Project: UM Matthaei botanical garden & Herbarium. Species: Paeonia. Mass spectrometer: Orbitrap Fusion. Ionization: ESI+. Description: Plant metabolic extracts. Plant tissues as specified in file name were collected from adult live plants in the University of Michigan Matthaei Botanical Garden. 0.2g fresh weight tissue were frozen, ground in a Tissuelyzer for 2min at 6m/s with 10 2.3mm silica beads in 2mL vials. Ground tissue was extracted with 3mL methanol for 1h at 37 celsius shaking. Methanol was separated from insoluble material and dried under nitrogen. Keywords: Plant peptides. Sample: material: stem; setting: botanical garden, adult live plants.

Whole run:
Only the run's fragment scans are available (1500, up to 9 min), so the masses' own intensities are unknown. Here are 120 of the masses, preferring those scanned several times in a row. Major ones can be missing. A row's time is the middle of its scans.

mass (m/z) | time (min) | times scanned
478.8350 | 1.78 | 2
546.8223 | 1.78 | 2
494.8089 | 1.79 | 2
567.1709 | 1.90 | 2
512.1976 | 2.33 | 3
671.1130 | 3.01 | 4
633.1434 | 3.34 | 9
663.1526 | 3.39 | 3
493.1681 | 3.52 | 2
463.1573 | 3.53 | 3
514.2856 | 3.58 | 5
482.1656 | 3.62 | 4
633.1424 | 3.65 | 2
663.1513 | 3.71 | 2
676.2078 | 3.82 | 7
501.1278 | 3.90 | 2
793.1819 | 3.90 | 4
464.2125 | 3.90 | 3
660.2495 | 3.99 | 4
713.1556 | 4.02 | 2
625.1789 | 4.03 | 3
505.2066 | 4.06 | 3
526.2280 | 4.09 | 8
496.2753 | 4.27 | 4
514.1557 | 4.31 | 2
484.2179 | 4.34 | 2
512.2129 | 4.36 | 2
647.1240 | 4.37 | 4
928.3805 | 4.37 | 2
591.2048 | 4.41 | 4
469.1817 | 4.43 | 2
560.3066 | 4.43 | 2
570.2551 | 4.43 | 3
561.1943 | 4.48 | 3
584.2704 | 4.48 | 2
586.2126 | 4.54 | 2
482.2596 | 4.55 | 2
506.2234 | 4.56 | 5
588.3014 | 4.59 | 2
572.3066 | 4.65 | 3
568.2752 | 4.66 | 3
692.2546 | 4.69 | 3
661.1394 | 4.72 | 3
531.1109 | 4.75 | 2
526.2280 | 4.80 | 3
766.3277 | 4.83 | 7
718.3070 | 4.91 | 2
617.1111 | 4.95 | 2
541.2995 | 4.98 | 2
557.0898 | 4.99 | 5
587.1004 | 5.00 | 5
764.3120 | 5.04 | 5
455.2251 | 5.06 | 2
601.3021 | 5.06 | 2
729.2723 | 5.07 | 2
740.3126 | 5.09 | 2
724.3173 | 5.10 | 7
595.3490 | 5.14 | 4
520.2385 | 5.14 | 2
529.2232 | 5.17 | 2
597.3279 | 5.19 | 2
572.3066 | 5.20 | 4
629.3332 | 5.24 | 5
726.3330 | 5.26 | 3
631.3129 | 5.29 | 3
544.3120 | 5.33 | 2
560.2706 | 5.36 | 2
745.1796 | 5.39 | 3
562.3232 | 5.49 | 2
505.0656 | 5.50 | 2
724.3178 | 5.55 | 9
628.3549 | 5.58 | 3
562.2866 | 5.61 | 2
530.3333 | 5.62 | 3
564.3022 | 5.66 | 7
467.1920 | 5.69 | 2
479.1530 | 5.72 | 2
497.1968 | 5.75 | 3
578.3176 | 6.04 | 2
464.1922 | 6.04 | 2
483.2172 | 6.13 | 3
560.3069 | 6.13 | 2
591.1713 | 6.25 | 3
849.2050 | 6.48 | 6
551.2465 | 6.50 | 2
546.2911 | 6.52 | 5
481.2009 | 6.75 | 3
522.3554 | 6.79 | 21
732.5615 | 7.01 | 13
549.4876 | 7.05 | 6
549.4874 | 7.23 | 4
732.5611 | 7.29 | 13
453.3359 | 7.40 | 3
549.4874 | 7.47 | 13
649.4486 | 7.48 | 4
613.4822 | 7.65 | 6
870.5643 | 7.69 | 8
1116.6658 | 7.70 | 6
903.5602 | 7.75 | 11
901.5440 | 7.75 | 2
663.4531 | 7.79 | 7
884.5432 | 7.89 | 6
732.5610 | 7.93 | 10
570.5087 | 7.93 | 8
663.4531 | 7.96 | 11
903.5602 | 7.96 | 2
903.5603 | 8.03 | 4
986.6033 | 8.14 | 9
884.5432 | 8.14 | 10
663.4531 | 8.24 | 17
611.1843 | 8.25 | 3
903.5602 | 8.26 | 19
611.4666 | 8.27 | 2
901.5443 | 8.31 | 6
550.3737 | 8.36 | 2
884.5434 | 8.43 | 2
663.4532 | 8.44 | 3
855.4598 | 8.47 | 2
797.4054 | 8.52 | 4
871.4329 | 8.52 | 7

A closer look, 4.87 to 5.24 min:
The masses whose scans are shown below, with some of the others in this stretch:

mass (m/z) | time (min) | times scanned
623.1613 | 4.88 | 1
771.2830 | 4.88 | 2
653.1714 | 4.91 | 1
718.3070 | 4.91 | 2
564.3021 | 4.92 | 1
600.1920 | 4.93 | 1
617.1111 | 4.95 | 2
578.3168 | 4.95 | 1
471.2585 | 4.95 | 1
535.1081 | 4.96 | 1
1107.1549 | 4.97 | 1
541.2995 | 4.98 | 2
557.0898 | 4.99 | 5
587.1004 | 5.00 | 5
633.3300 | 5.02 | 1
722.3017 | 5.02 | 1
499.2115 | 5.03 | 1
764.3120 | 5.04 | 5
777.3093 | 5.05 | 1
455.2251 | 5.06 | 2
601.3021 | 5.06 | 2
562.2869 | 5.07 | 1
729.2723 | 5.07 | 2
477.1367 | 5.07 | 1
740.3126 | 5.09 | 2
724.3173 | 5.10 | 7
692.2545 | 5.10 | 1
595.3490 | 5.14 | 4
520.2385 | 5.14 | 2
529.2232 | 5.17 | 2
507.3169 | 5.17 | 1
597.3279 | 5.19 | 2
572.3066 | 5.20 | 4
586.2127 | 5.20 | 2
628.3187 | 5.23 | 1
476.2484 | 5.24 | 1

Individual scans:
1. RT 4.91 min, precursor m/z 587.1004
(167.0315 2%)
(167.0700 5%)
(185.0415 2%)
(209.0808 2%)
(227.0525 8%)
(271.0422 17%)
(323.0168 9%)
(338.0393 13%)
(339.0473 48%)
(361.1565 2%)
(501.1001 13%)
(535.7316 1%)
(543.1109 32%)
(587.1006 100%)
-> Ion C25H24NaO15+, likely [M+Na]+ of C25H24O15; structure open.
Annotated peaks:
  167.0315 C6H8NaO4+
  167.0700 C9H11O3+
  185.0415 C6H10NaO5+
  227.0525 C8H12NaO6+
  271.0422 C9H12NaO8+
  323.0168 C15H8NaO7+
  338.0393 C16H11NaO7+•
  339.0473 C16H12NaO7+
  501.1001 C22H22NaO12+ loss of C3H2O3
  543.1109 C24H24NaO13+ loss of CO2
  587.1006 C25H24NaO15+ precursor
Structure candidates for C25H24O15 [M+Na]+, most likely first:
  Isorhamnetin 3-(6''-malonylglucoside), COc1cc(-c2oc3cc(O)cc(O)c3c(=O)c2OC2OC(COC(=O)CC(=O)O)C(O)C(O)C2O)ccc1O (23%)
  COc1cc(O)c2c(=O)c(OC3OC(COC(=O)CC(=O)O)C(O)C(O)C3O)c(-c3ccc(O)c(O)c3)oc2c1 (in silico) (9%)
  COc1ccc(-c2oc3cc(O)cc(O)c3c(=O)c2OC2OC(COC(=O)CC(=O)O)C(O)C(O)C2O)cc1O (in silico) (3%)
  not listed (65%)

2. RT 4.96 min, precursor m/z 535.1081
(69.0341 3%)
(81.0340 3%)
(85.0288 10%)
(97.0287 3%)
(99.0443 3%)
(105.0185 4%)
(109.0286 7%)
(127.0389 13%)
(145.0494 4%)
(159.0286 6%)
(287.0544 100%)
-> [M+H]+ of C24H22O14; probably UNII-Y21Y84KXUM, O=C(O)CC(=O)OCC1OC(Oc2c(-c3ccc(O)cc3)oc3cc(O)cc(O)c3c2=O)C(O)C(O)C1O or a near isomer. Likely class: Flavonoids.
Annotated peaks:
  85.0288 C4H5O2+
  105.0185 C3H5O4+
  109.0286 C6H5O2+
  127.0389 C6H7O3+
  159.0286 C6H7O5+
  287.0544 C15H11O6+

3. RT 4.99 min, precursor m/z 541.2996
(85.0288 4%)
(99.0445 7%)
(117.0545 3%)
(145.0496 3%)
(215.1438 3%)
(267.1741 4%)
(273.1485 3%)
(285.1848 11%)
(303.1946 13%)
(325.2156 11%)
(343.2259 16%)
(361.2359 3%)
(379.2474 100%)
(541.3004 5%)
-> Ion C28H45O10+, likely [M+H]+ of C28H44O10; structure open.
Annotated peaks:
  99.0445 C5H7O2+
  267.1741 C19H23O+
  285.1848 C19H25O2+
  303.1946 C19H27O3+
  343.2259 C22H31O3+
  379.2474 C22H35O5+
  541.3004 C28H45O10+ precursor

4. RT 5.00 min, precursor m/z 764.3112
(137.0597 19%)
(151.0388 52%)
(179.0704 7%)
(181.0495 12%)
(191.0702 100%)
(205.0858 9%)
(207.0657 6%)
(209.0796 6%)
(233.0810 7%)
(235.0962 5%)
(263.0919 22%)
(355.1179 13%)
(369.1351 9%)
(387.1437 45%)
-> Tentatively COc1cc(C2OC(c3cc(OC)c(OC(CO)C(O)c4ccc(OC5OC(CO)C(O)C(O)C5O)c(OC)c4)c(OC)c3)C3COCC23)ccc1O or a related isomer (C37H46O16, [M+NH4]+).
Annotated peaks:
  137.0597 C8H9O2+
  151.0388 C8H7O3+
  179.0704 C10H11O3+
  181.0495 C9H9O4+
  191.0702 C11H11O3+
  205.0858 C12H13O3+
  207.0657 C11H11O4+
  233.0810 C13H13O4+
  235.0962 C13H15O4+
  263.0919 C14H15O5+
  355.1179 C20H19O6+
  369.1351 C21H21O6+
  387.1437 C21H23O7+

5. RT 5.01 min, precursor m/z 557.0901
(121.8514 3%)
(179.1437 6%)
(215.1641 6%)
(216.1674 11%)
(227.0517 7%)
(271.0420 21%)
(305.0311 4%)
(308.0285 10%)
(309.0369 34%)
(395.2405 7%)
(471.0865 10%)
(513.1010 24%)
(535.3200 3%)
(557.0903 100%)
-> Elutes with scan 2, and the two masses fit one molecule, C24H22O14, as [M+H]+ there and [M+Na]+ here. That would make the ion C24H22NaO14+.
Annotated peaks:
  227.0517 C8H12NaO6+
  271.0420 C9H12NaO8+
  308.0285 C15H9NaO6+•
  309.0369 C15H10NaO6+
  513.1010 C23H22NaO12+ loss of CO2
  557.0903 C24H22NaO14+ precursor
Structure candidates for C24H22O14 [M+Na]+, most likely first:
  UNII-Y21Y84KXUM, O=C(O)CC(=O)OCC1OC(Oc2c(-c3ccc(O)cc3)oc3cc(O)cc(O)c3c2=O)C(O)C(O)C1O (49%)
  O=C(O)CC(=O)OC1C(O)C(CO)OC(Oc2c(-c3ccc(O)cc3)oc3cc(O)cc(O)c3c2=O)C1O (13%)
  O=C(O)CC(=O)OC1C(CO)OC(Oc2c(-c3ccc(O)cc3)oc3cc(O)cc(O)c3c2=O)C(O)C1O (11%)
  not listed (27%)

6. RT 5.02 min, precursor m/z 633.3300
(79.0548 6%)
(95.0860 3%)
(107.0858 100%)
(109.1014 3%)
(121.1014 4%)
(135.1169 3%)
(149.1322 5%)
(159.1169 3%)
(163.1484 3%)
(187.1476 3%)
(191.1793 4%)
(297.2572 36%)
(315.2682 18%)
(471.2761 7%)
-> By mass alone: 149.1322 C11H17+, 107.0858 C8H11+, 79.0548 C6H7+. Tentative formulas, best first: C34H49O11+, score 0.15. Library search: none.

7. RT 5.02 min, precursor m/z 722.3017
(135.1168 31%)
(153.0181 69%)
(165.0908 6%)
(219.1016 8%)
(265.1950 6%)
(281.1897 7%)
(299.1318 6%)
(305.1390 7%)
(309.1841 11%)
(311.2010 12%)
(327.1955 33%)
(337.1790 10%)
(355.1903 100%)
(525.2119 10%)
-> Tentative composition C35H48NO15+.
Annotated peaks:
  135.1168 C10H15+
  153.0181 C7H5O4+
  165.0908 C10H13O2+
  219.1016 C13H15O3+
  265.1950 C20H25+
  281.1897 C20H25O+
  305.1390 C17H21O5+
  309.1841 C21H25O2+
  311.2010 C21H27O2+
  327.1955 C21H27O3+
  337.1790 C22H25O3+
  355.1903 C22H27O4+
  525.2119 C29H33O9+
Structure candidates for C35H44O15 [M+NH4]+, most likely first:
  Fischeroside B, CC(=O)OC12CC(C)C3(O)C(C=C(COC4OC(COC(=O)c5cc(O)c(O)c(O)c5)C(O)C(O)C4O)CC4(O)C(=O)C(C)=CC43)C1C2(C)C (33%)
  not listed (67%)

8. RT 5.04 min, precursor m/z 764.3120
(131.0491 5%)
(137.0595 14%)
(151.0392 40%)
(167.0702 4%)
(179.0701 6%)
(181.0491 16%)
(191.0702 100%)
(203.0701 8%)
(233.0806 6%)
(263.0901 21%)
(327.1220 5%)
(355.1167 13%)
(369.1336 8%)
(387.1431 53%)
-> Tentatively COc1cc(C2OC(c3cc(OC)c(OC(CO)C(O)c4ccc(OC5OC(CO)C(O)C(O)C5O)c(OC)c4)c(OC)c3)C3COCC23)ccc1O or a related isomer (C37H46O16, [M+NH4]+).
Annotated peaks:
  131.0491 C9H7O+
  137.0595 C8H9O2+
  151.0392 C8H7O3+
  167.0702 C9H11O3+
  179.0701 C10H11O3+
  181.0491 C9H9O4+
  191.0702 C11H11O3+
  203.0701 C12H11O3+
  233.0806 C13H13O4+
  327.1220 C19H19O5+
  355.1167 C20H19O6+
  369.1336 C21H21O6+
  387.1431 C21H23O7+

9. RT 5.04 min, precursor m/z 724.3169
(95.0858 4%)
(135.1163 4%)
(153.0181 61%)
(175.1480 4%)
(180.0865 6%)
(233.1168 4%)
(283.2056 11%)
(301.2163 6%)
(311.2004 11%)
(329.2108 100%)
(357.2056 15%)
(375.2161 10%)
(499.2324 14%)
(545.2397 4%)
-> Ion C35H50NO15+, likely [M+NH4]+ of C35H46O15; structure open.
Annotated peaks:
  153.0181 C7H5O4+
  180.0865 C6H14NO5+
  233.1168 C14H17O3+
  283.2056 C20H27O+
  301.2163 C20H29O2+
  311.2004 C21H27O2+
  329.2108 C21H29O3+
  357.2056 C22H29O4+
  375.2161 C22H31O5+
  499.2324 C28H35O8+
  545.2397 C29H37O10+

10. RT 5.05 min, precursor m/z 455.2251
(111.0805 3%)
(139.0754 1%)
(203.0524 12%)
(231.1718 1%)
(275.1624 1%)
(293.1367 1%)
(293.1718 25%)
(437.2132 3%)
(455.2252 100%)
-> Ion C21H36NaO9+, likely [M+Na]+ of C21H36O9; structure open.
Annotated peaks:
  111.0805 C7H11O+
  203.0524 C6H12NaO6+
  275.1624 C15H24NaO3+
  293.1367 C14H22NaO5+
  293.1718 C15H26NaO4+
  437.2132 C21H34NaO8+ loss of H2O
  455.2252 C21H36NaO9+ precursor

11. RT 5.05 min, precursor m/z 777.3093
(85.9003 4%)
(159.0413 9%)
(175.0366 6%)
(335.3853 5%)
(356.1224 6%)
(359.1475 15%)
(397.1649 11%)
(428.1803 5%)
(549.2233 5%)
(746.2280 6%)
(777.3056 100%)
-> Ion C40H50NaO14+, likely [M+Na]+ of C40H50O14; structure open. A better scan would help confirm this.
Annotated peaks:
  159.0413 C8H8NaO2+
  175.0366 C8H8NaO3+
  356.1224 C18H21NaO6+•
  397.1649 C23H25O6+
  428.1803 C22H29NaO7+•
  549.2233 C33H34NaO6+
  777.3056 C40H50NaO14+ precursor
Structure candidates for C40H50O14 [M+Na]+, most likely first:
  COc1cc(C(O)C(CO)Oc2ccc(CC(CO)C(CO)Cc3ccc(OC(CO)C(O)c4ccc(O)c(OC)c4)c(OC)c3)cc2OC)ccc1O (32%)
  not listed (68%)

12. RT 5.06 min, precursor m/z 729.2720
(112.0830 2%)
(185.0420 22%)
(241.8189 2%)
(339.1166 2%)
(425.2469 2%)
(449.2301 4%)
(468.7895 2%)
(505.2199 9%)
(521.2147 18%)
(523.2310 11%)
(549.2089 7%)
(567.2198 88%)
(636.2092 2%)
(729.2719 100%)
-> Appears at about the same time as scan 9, and the two masses fit one molecule, C35H46O15, as [M+NH4]+ there and [M+Na]+ here. The ion is then C35H46NaO15+.
Annotated peaks:
  185.0420 C6H10NaO5+
  449.2301 C26H34NaO5+
  505.2199 C28H34NaO7+
  521.2147 C28H34NaO8+
  549.2089 C29H34NaO9+
  567.2198 C29H36NaO10+
  729.2719 C35H46NaO15+ precursor

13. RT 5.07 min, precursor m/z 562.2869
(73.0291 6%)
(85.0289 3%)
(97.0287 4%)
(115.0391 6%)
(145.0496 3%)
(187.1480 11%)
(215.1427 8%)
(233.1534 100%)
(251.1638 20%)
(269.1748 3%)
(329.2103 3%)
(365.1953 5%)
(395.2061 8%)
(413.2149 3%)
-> Ion C26H44NO12+, likely [M+NH4]+ of C26H40O12; structure open. Likely class: Prenol lipids.
Annotated peaks:
  73.0291 C3H5O2+
  97.0287 C5H5O2+
  115.0391 C5H7O3+
  187.1480 C14H19+
  215.1427 C15H19O+
  233.1534 C15H21O2+
  251.1638 C15H23O3+
  365.1953 C20H29O6+
  395.2061 C21H31O7+

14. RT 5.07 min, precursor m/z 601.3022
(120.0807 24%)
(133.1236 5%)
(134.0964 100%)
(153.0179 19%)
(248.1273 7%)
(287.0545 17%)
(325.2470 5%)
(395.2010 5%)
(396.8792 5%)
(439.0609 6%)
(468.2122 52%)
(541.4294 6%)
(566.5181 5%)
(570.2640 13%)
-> By mass alone: 134.0964 C9H12N+, 120.0807 C8H10N+. Formula: undetermined. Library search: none.

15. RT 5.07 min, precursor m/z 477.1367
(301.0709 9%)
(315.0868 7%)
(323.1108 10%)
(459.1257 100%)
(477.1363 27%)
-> Tentative composition C23H25O11+. A better scan would help confirm this.

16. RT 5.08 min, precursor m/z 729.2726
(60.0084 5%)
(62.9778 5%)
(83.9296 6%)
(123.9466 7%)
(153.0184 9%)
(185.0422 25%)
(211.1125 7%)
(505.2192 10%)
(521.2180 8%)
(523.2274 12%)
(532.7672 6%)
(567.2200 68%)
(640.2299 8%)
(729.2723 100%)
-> Comes out with scan 9, and the two masses fit one molecule, C35H46O15, as [M+NH4]+ there and [M+Na]+ here. So this ion is probably C35H46NaO15+.
Annotated peaks:
  153.0184 C7H5O4+
  185.0422 C6H10NaO5+
  211.1125 C15H15O+
  505.2192 C28H34NaO7+
  521.2180 C30H33O8+
  567.2200 C29H36NaO10+
  729.2723 C35H46NaO15+ precursor

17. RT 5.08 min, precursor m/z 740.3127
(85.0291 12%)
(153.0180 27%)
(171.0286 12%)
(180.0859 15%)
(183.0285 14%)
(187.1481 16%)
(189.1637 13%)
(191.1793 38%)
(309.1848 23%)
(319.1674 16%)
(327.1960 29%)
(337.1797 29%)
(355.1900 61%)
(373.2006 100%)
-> Tentative composition C35H50NO16+. This ion alone may not settle the call.
Annotated peaks:
  85.0291 C4H5O2+
  153.0180 C7H5O4+
  171.0286 C7H7O5+
  180.0859 C6H14NO5+
  183.0285 C8H7O5+
  187.1481 C14H19+
  189.1637 C14H21+
  191.1793 C14H23+
  309.1848 C21H25O2+
  327.1960 C21H27O3+
  337.1797 C22H25O3+
  355.1900 C22H27O4+
  373.2006 C22H29O5+

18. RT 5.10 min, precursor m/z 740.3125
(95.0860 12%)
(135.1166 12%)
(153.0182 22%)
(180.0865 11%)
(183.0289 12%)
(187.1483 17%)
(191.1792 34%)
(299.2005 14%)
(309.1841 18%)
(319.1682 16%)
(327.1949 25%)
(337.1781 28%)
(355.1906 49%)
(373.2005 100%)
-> Tentative formulas, best first: C35H50NO16+, score 0.69. Top candidate: [M+NH4]+ of C35H46O16. If C35H50NO16+: assigned ions: 373.2005 C22H29O5+, 355.1906 C22H27O4+, 327.1949 C21H27O3+, 319.1682 C22H23O2+, 309.1841 C21H25O2+, 299.2005 C20H27O2+, 191.1792 C14H23+, 187.1483 C14H19+, 183.0289 C8H7O5+, 180.0865 C6H14NO5+, 153.0182 C7H5O4+, 135.1166 C10H15+, 95.0860 C7H11+. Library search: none.

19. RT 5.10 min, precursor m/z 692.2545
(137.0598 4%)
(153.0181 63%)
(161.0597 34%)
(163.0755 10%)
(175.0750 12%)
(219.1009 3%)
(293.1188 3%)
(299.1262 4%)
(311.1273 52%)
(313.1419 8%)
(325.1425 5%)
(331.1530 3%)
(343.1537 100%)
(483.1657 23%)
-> Tentative composition C33H42NO15+.
Annotated peaks:
  137.0598 C8H9O2+
  153.0181 C7H5O4+
  161.0597 C10H9O2+
  163.0755 C10H11O2+
  175.0750 C11H11O2+
  311.1273 C19H19O4+
  325.1425 C20H21O4+
  343.1537 C20H23O5+
  483.1657 C26H27O9+

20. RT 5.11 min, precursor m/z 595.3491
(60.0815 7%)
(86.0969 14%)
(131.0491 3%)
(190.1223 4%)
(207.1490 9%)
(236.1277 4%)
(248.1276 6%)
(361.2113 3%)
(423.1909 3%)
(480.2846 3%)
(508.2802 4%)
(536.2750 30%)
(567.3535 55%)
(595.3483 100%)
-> Tentative composition C33H47N4O6+.
Annotated peaks:
  60.0815 C3H10N+
  86.0969 C5H12N+
  131.0491 C9H7O+
  190.1223 C12H16NO+
  207.1490 C12H19N2O+
  236.1277 C13H18NO3+
  248.1276 C14H18NO3+
  361.2113 C20H29N2O4+
  423.1909 C24H27N2O5+
  480.2846 C28H38N3O4+
  508.2802 C29H38N3O5+ loss of C4H9NO
  536.2750 C30H38N3O6+ loss of C3H9N
  567.3535 C32H47N4O5+ loss of CO
  595.3483 C33H47N4O6+ precursor

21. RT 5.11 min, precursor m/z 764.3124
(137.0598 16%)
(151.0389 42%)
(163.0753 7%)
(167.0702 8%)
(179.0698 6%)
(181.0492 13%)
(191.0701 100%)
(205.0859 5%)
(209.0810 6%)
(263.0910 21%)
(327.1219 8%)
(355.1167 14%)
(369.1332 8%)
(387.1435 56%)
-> Tentatively COc1cc(C2OC(c3cc(OC)c(OC(CO)C(O)c4ccc(OC5OC(CO)C(O)C(O)C5O)c(OC)c4)c(OC)c3)C3COCC23)ccc1O or a related isomer (C37H46O16, [M+NH4]+). Likely class: Lignan glycosides.
Annotated peaks:
  137.0598 C8H9O2+
  151.0389 C8H7O3+
  163.0753 C10H11O2+
  167.0702 C9H11O3+
  179.0698 C10H11O3+
  181.0492 C9H9O4+
  191.0701 C11H11O3+
  205.0859 C12H13O3+
  209.0810 C11H13O4+
  263.0910 C14H15O5+
  327.1219 C19H19O5+
  355.1167 C20H19O6+
  369.1332 C21H21O6+
  387.1435 C21H23O7+

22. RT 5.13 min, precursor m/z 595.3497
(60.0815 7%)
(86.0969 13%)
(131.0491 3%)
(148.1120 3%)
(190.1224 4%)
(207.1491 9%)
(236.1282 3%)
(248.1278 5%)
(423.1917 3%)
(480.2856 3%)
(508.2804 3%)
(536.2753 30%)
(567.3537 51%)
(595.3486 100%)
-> Tentative composition C33H47N4O6+.
Annotated peaks:
  60.0815 C3H10N+
  86.0969 C5H12N+
  131.0491 C9H7O+
  148.1120 C10H14N+
  190.1224 C12H16NO+
  207.1491 C12H19N2O+
  236.1282 C13H18NO3+
  248.1278 C14H18NO3+
  423.1917 C24H27N2O5+
  480.2856 C28H38N3O4+
  508.2804 C29H38N3O5+ loss of C4H9NO
  536.2753 C30H38N3O6+ loss of C3H9N
  567.3537 C32H47N4O5+ loss of CO
  595.3486 C33H47N4O6+ precursor

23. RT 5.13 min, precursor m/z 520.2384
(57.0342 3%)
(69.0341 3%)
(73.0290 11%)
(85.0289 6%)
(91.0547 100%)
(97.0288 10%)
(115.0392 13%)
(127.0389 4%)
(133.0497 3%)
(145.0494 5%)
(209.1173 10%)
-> Tentative composition C23H38NO12+.
Annotated peaks:
  73.0290 C3H5O2+
  85.0289 C4H5O2+
  91.0547 C7H7+
  97.0288 C5H5O2+
  115.0392 C5H7O3+
  127.0389 C6H7O3+
  145.0494 C6H9O4+
  209.1173 C12H17O3+

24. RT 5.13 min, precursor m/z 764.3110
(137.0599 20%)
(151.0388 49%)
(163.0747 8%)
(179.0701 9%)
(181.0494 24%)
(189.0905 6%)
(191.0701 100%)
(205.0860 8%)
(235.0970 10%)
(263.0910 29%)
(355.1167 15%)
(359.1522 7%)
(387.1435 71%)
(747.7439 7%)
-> Tentatively COc1cc(C2OC(c3cc(OC)c(OC(CO)C(O)c4ccc(OC5OC(CO)C(O)C(O)C5O)c(OC)c4)c(OC)c3)C3COCC23)ccc1O or a related isomer (C37H46O16, [M+NH4]+). Likely class: Lignan glycosides.
Annotated peaks:
  137.0599 C8H9O2+
  151.0388 C8H7O3+
  163.0747 C10H11O2+
  179.0701 C10H11O3+
  181.0494 C9H9O4+
  189.0905 C12H13O2+
  191.0701 C11H11O3+
  205.0860 C12H13O3+
  235.0970 C13H15O4+
  263.0910 C14H15O5+
  355.1167 C20H19O6+
  387.1435 C21H23O7+

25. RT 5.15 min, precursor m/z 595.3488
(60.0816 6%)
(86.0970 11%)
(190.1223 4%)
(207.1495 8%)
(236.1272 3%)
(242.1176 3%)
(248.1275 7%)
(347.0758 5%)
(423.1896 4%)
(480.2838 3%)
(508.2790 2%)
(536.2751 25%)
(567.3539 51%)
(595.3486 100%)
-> Tentative composition C33H47N4O6+.
Annotated peaks:
  60.0816 C3H10N+
  86.0970 C5H12N+
  190.1223 C12H16NO+
  207.1495 C12H19N2O+
  242.1176 C15H16NO2+
  248.1275 C14H18NO3+
  423.1896 C24H27N2O5+
  480.2838 C28H38N3O4+
  508.2790 C29H38N3O5+ loss of C4H9NO
  536.2751 C30H38N3O6+ loss of C3H9N
  567.3539 C32H47N4O5+ loss of CO
  595.3486 C33H47N4O6+ precursor

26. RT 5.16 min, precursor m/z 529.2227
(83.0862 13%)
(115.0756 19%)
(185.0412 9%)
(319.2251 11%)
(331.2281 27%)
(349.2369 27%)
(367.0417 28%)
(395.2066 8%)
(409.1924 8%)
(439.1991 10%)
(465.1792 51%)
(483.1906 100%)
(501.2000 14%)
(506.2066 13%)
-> By mass alone: 115.0756 C6H11O2+, 83.0862 C6H11+. Formula: undetermined. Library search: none.

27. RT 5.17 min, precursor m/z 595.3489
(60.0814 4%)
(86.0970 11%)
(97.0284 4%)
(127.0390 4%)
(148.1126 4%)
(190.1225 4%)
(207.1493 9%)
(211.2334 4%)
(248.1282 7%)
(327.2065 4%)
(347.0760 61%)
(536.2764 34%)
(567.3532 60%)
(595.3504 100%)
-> Tentative composition C33H47N4O6+.
Annotated peaks:
  60.0814 C3H10N+
  86.0970 C5H12N+
  97.0284 C5H5O2+
  127.0390 C6H7O3+
  148.1126 C10H14N+
  190.1225 C12H16NO+
  207.1493 C12H19N2O+
  248.1282 C14H18NO3+
  327.2065 C20H27N2O2+
  536.2764 C30H38N3O6+ loss of C3H9N
  567.3532 C32H47N4O5+ loss of CO
  595.3504 C33H47N4O6+ precursor

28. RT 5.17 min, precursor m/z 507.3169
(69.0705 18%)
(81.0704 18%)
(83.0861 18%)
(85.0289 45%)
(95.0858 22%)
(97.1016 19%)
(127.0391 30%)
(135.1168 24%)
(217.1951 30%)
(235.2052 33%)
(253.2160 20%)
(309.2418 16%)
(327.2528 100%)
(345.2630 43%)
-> Tentative composition C25H47O10+.
Annotated peaks:
  69.0705 C5H9+
  81.0704 C6H9+
  83.0861 C6H11+
  85.0289 C4H5O2+
  95.0858 C7H11+
  97.1016 C7H13+
  127.0391 C6H7O3+
  135.1168 C10H15+
  217.1951 C16H25+
  235.2052 C16H27O+
  253.2160 C16H29O2+
  309.2418 C19H33O3+
  327.2528 C19H35O4+
  345.2630 C19H37O5+

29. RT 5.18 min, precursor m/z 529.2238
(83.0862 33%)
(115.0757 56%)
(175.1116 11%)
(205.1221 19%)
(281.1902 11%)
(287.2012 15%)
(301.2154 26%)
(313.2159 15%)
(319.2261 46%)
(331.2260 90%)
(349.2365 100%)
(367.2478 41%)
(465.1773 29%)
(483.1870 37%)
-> By mass alone: 115.0757 C6H11O2+, 83.0862 C6H11+. Formula: undetermined. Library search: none.

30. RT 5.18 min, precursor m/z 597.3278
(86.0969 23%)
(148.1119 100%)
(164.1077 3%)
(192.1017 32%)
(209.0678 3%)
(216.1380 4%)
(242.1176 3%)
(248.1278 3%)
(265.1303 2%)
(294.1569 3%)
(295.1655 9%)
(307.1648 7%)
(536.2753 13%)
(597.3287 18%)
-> Ion C32H45N4O7+, likely [M+H]+ of C32H44N4O7; structure open.
Annotated peaks:
  86.0969 C5H12N+
  148.1119 C10H14N+
  192.1017 C11H14NO2+
  295.1655 C15H23N2O4+
  307.1648 C16H23N2O4+
  536.2753 C30H38N3O6+ loss of C2H7NO
  597.3287 C32H45N4O7+ precursor

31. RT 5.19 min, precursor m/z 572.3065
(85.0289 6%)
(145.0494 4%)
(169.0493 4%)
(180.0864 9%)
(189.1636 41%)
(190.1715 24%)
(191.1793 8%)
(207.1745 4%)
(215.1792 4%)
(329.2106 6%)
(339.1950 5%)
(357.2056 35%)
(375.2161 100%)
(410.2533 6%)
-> Ion C28H46NO11+, likely [M+NH4]+ of C28H42O11; structure open.
Annotated peaks:
  85.0289 C4H5O2+
  145.0494 C6H9O4+
  180.0864 C6H14NO5+
  189.1636 C14H21+
  190.1715 C14H22+•
  191.1793 C14H23+
  329.2106 C21H29O3+
  375.2161 C22H31O5+
  410.2533 C22H36NO6+

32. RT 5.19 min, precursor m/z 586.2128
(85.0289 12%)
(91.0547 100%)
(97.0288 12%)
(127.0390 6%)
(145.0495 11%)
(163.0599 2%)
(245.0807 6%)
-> Ion C26H36NO14+, likely [M+NH4]+ of C26H32O14; structure open.
Annotated peaks:
  85.0289 C4H5O2+
  91.0547 C7H7+
  97.0288 C5H5O2+
  127.0390 C6H7O3+
  145.0495 C6H9O4+
  245.0807 C14H13O4+

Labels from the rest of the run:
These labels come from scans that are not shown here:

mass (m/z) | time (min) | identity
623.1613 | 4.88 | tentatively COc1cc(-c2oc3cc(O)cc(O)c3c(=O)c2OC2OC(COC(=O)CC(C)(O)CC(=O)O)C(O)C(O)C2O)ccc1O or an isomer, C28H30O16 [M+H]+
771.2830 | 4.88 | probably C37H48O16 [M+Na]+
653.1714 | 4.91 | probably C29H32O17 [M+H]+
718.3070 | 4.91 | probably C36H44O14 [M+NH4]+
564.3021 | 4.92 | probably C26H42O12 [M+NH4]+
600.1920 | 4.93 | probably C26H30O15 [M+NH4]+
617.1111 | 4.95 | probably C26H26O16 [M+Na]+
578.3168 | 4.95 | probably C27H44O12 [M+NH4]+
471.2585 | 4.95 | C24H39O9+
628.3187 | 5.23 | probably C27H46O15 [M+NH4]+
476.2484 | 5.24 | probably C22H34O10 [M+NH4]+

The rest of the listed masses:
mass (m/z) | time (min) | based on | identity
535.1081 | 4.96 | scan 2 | likely UNII-Y21Y84KXUM or an isomer, C24H22O14 [M+H]+
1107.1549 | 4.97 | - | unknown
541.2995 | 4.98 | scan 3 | probably C28H44O10 [M+H]+
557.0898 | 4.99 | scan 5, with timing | probably [M+Na]+ of the molecule that gives 535.1081 (likely UNII-Y21Y84KXUM or an isomer)
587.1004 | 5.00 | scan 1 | probably C25H24O15 [M+Na]+
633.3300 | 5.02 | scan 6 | unknown
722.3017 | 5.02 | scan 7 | tentatively C35H48NO15+
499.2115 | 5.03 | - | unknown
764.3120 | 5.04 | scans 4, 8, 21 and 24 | tentatively COc1cc(C2OC(c3cc(OC)c(OC(CO)C(O)c4ccc(OC5OC(CO)C(O)C(O)C5O)c(OC)c4)c(OC)c3)C3COCC23)ccc1O or an isomer, C37H46O16 [M+NH4]+
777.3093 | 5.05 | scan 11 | probably C40H50O14 [M+Na]+
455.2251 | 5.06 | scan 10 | probably C21H36O9 [M+Na]+
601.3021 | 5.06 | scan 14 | unknown
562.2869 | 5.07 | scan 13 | probably C26H40O12 [M+NH4]+
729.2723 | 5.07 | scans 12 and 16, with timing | probably [M+Na]+ of the molecule that gives 724.3173 (C35H46O15)
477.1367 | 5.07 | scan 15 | tentatively C23H25O11+
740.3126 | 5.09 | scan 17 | tentatively C35H50NO16+
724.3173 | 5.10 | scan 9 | probably C35H46O15 [M+NH4]+
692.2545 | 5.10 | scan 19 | tentatively C33H42NO15+
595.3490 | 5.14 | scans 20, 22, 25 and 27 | tentatively C33H47N4O6+
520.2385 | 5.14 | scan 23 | tentatively C23H38NO12+
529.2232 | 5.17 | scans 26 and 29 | unknown
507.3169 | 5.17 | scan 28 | tentatively C25H47O10+
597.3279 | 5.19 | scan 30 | probably C32H44N4O7 [M+H]+
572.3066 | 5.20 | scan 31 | probably C28H42O11 [M+NH4]+
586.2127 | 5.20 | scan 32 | probably C26H32O14 [M+NH4]+

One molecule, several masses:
- At 4.96 min, 2 masses probably come from one molecule, likely UNII-Y21Y84KXUM or an isomer (C24H22O14): 535.1081 [M+H]+ and 557.0898 [M+Na]+.
- At 5.10 min, 2 masses probably come from one molecule, C35H46O15: 724.3173 [M+NH4]+ and 729.2723 [M+Na]+.